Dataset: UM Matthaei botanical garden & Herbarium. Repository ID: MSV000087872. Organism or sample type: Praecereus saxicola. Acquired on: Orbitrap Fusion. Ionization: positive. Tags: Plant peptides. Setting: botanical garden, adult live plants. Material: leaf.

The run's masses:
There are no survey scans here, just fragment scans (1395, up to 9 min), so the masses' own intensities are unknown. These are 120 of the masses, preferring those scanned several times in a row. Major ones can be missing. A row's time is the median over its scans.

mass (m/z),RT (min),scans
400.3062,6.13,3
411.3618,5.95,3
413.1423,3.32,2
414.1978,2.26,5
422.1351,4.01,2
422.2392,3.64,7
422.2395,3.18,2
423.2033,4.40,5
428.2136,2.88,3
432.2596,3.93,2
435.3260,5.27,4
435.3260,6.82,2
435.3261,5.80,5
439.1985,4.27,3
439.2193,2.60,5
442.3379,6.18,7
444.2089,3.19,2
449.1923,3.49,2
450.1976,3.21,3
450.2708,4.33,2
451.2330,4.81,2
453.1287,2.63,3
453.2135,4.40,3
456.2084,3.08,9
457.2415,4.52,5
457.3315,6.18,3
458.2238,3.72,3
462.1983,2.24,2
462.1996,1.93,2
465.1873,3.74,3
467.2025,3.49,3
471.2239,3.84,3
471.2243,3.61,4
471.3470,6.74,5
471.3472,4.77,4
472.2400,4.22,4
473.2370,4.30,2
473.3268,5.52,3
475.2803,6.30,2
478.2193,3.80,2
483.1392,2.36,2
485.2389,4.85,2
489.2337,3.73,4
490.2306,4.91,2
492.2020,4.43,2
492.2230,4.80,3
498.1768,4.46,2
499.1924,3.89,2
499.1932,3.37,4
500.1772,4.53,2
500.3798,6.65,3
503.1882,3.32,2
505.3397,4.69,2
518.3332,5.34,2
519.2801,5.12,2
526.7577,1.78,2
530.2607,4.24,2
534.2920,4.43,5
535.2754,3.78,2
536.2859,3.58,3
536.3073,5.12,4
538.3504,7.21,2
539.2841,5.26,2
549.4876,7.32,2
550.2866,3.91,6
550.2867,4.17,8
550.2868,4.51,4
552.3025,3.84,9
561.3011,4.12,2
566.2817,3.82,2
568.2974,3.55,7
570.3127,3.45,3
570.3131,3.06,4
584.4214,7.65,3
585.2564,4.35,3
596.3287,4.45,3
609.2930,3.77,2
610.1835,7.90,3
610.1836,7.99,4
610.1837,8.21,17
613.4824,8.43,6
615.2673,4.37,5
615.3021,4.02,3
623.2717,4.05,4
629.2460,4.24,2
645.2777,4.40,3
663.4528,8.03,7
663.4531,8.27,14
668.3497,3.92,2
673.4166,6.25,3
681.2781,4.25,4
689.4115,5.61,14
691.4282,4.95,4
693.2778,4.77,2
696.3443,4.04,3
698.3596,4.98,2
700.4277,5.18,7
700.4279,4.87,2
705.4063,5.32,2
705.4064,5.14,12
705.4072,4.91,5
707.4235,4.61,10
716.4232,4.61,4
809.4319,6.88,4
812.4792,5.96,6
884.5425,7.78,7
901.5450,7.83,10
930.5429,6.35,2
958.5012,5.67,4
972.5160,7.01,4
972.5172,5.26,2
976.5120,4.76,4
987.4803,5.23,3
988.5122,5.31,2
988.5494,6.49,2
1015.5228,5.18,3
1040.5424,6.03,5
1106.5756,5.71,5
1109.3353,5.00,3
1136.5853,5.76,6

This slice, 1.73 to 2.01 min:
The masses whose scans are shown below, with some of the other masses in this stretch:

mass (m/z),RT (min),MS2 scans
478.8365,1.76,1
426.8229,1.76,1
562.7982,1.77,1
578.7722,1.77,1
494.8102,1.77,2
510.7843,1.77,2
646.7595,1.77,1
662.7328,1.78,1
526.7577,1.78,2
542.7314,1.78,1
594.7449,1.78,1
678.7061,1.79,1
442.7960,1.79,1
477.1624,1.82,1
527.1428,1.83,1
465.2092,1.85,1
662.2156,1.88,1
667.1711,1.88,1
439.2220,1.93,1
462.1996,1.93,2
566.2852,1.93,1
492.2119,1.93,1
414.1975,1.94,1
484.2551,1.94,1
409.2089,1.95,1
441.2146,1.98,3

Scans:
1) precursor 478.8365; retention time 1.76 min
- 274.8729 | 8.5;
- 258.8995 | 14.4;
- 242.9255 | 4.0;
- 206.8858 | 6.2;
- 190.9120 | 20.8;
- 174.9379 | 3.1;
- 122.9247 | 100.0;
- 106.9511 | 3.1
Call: Likely inorganic or metal-containing ion.

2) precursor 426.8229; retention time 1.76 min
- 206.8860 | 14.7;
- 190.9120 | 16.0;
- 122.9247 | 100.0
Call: Likely inorganic or metal-containing ion.

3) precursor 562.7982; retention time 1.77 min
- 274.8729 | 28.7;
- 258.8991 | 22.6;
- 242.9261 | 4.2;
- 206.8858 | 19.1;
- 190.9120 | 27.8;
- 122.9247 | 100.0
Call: Likely inorganic or metal-containing ion.

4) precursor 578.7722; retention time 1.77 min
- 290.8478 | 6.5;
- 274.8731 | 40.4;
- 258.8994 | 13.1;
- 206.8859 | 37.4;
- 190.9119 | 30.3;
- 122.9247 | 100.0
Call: Likely inorganic or metal-containing ion.

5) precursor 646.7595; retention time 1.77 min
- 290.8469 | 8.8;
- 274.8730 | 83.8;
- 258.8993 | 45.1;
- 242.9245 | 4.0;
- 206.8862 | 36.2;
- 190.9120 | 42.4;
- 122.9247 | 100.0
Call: Likely inorganic or metal-containing ion.

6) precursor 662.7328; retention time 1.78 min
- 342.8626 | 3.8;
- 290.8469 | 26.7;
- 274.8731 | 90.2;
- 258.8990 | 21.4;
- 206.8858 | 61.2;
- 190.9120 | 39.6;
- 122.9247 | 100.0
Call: Likely inorganic or metal-containing ion.

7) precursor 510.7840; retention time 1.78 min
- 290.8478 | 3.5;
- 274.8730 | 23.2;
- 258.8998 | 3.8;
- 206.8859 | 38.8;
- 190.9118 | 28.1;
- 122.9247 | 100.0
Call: Likely inorganic or metal-containing ion.

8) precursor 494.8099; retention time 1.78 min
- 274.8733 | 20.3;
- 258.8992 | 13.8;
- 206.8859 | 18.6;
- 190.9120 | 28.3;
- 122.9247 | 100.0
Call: Likely inorganic or metal-containing ion.

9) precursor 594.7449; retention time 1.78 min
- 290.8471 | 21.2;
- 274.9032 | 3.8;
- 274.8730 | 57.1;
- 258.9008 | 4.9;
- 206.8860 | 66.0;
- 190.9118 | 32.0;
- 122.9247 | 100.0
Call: Likely inorganic or metal-containing ion.

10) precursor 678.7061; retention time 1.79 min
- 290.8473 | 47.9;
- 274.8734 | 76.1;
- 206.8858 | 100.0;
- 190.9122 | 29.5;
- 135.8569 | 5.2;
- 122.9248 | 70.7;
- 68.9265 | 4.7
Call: Likely inorganic or metal-containing ion.

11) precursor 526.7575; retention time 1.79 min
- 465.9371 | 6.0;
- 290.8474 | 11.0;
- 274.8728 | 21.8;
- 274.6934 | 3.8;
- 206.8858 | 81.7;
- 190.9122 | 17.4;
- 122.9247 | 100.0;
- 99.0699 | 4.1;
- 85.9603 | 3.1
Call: Likely inorganic or metal-containing ion.

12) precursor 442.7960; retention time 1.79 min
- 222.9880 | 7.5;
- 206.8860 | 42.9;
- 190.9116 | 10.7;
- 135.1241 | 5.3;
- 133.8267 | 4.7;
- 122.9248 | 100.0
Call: Likely inorganic or metal-containing ion.

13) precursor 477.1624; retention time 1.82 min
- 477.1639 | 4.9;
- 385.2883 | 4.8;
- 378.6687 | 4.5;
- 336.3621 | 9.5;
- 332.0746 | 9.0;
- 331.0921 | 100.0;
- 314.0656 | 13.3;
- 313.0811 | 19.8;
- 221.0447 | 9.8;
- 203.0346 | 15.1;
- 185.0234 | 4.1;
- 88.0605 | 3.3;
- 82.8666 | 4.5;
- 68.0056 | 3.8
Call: Ranked ion formulas (unconfirmed): C19H30N2O10P+, score 0.10.

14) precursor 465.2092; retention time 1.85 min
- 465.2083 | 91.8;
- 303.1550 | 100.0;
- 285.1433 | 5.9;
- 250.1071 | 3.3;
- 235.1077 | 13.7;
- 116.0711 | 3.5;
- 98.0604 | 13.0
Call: [M+H]+ of C19H32N2O11; a weak lead is COC1=C(NC(CCC(N)=O)COC2OC(CO)C(O)C(O)C2O)CC(O)(CO)CC1=O or something close to it.
Chance of each structure for C19H32N2O11 [M+H]+: 0.38 COC1=C(NC(CCC(N)=O)COC2OC(CO)C(O)C(O)C2O)CC(O)(CO)CC1=O; 0.18 COC1=C(NC(CCC(N)=O)COC2C(CO)OC(O)C(O)C2O)CC(O)(CO)CC1=O; 0.03 COC1=C(NC(CO)CCC(N)=O)CC(CO)(OC2C(CO)OC(O)C(O)C2O)CC1=O; 0.41 none of these
Peaks: 98.0604 C5H8NO+; 235.1077 C12H15N2O3+; 303.1550 C13H23N2O6+; 465.2083 C19H33N2O11+ (precursor)

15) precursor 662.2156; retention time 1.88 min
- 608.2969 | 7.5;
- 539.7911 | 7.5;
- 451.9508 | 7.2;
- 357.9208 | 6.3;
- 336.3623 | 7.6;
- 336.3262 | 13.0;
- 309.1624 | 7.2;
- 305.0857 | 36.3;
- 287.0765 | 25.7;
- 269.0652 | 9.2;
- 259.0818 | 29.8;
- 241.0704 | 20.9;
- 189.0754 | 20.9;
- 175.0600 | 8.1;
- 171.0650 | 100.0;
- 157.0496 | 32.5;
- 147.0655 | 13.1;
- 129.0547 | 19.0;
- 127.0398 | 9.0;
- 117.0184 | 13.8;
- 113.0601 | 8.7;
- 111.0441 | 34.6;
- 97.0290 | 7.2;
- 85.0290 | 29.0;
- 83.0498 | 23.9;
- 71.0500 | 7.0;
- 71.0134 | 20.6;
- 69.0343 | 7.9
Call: Ion C24H40NO20+, likely [M+NH4]+ of C24H36O20; structure open. Class: Organooxygen compounds.
Peaks: 69.0343 C4H5O+; 71.0134 C3H3O2+; 71.0500 C4H7O+; 83.0498 C5H7O+; 85.0290 C4H5O2+; 97.0290 C5H5O2+; 111.0441 C6H7O2+; 113.0601 C6H9O2+; 117.0184 C4H5O4+; 127.0398 C6H7O3+; 129.0547 C6H9O3+; 147.0655 C6H11O4+; 157.0496 C7H9O4+; 171.0650 C8H11O4+; 175.0600 C7H11O5+; 189.0754 C8H13O5+; 241.0704 C11H13O6+; 259.0818 C11H15O7+; 269.0652 C12H13O7+; 287.0765 C12H15O8+

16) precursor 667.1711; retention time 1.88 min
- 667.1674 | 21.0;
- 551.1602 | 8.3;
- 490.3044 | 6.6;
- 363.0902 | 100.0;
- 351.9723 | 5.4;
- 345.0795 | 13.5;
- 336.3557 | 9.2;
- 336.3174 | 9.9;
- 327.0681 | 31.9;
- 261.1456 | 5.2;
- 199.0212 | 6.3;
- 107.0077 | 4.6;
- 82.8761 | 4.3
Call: Elutes with scan 15, and the two masses fit one molecule, C24H36O20, as [M+NH4]+ there and [M+Na]+ here. [M+Na]+ of C24H36O20; a weak lead is CC1OC(O)C(OC2OC(C(=O)O)C(OC3OC(C)C(O)C(O)C3OC3OC(C(=O)O)=CC(O)C3O)C(O)C2O)C(O)C1O or something close to it. Class: Organooxygen compounds.
Peaks: 199.0212 C6H8NaO6+; 261.1456 C14H22NaO3+; 327.0681 C12H16NaO9+; 345.0795 C12H18NaO10+; 363.0902 C12H20NaO11+; 551.1602 C22H31O16+; 667.1674 C24H36NaO20+ (precursor)

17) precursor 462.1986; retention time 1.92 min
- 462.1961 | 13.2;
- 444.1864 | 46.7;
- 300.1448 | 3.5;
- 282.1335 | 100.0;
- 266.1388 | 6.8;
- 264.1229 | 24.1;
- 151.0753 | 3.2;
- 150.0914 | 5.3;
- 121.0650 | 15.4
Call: By mass alone: 150.0914 C9H12NO+, 121.0650 C8H9O+.

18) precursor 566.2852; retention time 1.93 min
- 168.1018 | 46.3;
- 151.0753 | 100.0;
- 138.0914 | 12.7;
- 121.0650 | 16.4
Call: Tentative composition C31H40N3O7+. Another ion of the same compound would help confirm this.
Peaks: 121.0650 C8H9O+; 138.0914 C8H12NO+; 151.0753 C9H11O2+; 168.1018 C9H14NO2+

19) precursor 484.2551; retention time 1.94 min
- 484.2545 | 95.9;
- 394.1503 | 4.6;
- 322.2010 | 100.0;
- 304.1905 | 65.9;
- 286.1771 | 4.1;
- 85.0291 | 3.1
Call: Ion C24H38NO9+, likely [M+H]+ of C24H37NO9; structure open.
Peaks: 304.1905 C18H26NO3+; 322.2010 C18H28NO4+; 484.2545 C24H38NO9+ (precursor)

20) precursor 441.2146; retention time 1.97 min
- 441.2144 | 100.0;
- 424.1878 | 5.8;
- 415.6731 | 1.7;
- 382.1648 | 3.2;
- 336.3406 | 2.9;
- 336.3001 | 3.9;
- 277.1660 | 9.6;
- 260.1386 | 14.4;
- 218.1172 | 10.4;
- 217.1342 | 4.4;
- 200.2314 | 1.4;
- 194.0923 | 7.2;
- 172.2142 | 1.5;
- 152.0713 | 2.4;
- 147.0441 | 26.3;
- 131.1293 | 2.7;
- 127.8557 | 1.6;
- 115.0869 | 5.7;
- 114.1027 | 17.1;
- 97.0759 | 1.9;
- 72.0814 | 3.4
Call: Tentative composition C23H29N4O5+.
Peaks: 72.0814 C4H10N+; 97.0759 C5H9N2+; 114.1027 C5H12N3+; 115.0869 C5H11N2O+; 131.1293 C5H15N4+; 147.0441 C9H7O2+; 152.0713 C8H10NO2+; 194.0923 C9H12N3O2+; 217.1342 C13H17N2O+; 218.1172 C13H16NO2+; 260.1386 C14H18N3O2+; 277.1660 C14H21N4O2+; 382.1648 C22H24NO5+ loss of CH5N3; 424.1878 C23H26N3O5+ loss of NH3; 441.2144 C23H29N4O5+ (precursor)

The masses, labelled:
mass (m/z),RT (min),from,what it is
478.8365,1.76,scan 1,probably an inorganic or metal-containing ion
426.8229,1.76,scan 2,probably an inorganic or metal-containing ion
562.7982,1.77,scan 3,probably an inorganic or metal-containing ion
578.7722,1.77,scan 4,probably an inorganic or metal-containing ion
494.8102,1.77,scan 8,probably an inorganic or metal-containing ion
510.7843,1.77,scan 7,probably an inorganic or metal-containing ion
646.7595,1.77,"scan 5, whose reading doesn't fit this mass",unlabelled
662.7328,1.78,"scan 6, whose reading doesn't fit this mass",unlabelled
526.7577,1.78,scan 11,probably an inorganic or metal-containing ion
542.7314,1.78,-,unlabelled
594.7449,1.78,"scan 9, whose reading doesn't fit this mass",unlabelled
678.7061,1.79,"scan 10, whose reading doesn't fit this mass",unlabelled
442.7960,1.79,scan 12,probably an inorganic or metal-containing ion
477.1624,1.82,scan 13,unlabelled
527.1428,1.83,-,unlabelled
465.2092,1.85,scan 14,"tentatively COC1=C(NC(CCC(N)=O)COC2OC(CO)C(O)C(O)C2O)CC(O)(CO)CC1=O or an isomer, C19H32N2O11 [M+H]+"
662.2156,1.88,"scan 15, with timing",probably [M+NH4]+ of the molecule that gives 667.1711 (C24H36O20)
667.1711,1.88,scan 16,"tentatively CC1OC(O)C(OC2OC(C(=O)O)C(OC3OC(C)C(O)C(O)C3OC3OC(C(=O)O)=CC(O)C3O)C(O)C2O)C(O)C1O or an isomer, C24H36O20 [M+Na]+"
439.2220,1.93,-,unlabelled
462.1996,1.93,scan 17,unlabelled
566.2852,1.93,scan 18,tentatively C31H40N3O7+
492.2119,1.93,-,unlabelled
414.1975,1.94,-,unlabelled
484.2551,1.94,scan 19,probably C24H37NO9 [M+H]+
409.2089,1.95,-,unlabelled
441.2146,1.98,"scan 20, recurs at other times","tentatively C23H29N4O5+ (perhaps background, or a peak's tail)"

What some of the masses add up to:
- At 1.88 min, 2 masses probably come from one molecule, tentatively CC1OC(O)C(OC2OC(C(=O)O)C(OC3OC(C)C(O)C(O)C3OC3OC(C(=O)O)=CC(O)C3O)C(O)C2O)C(O)C1O or an isomer (C24H36O20): 667.1711 [M+Na]+ and 662.2156 [M+NH4]+.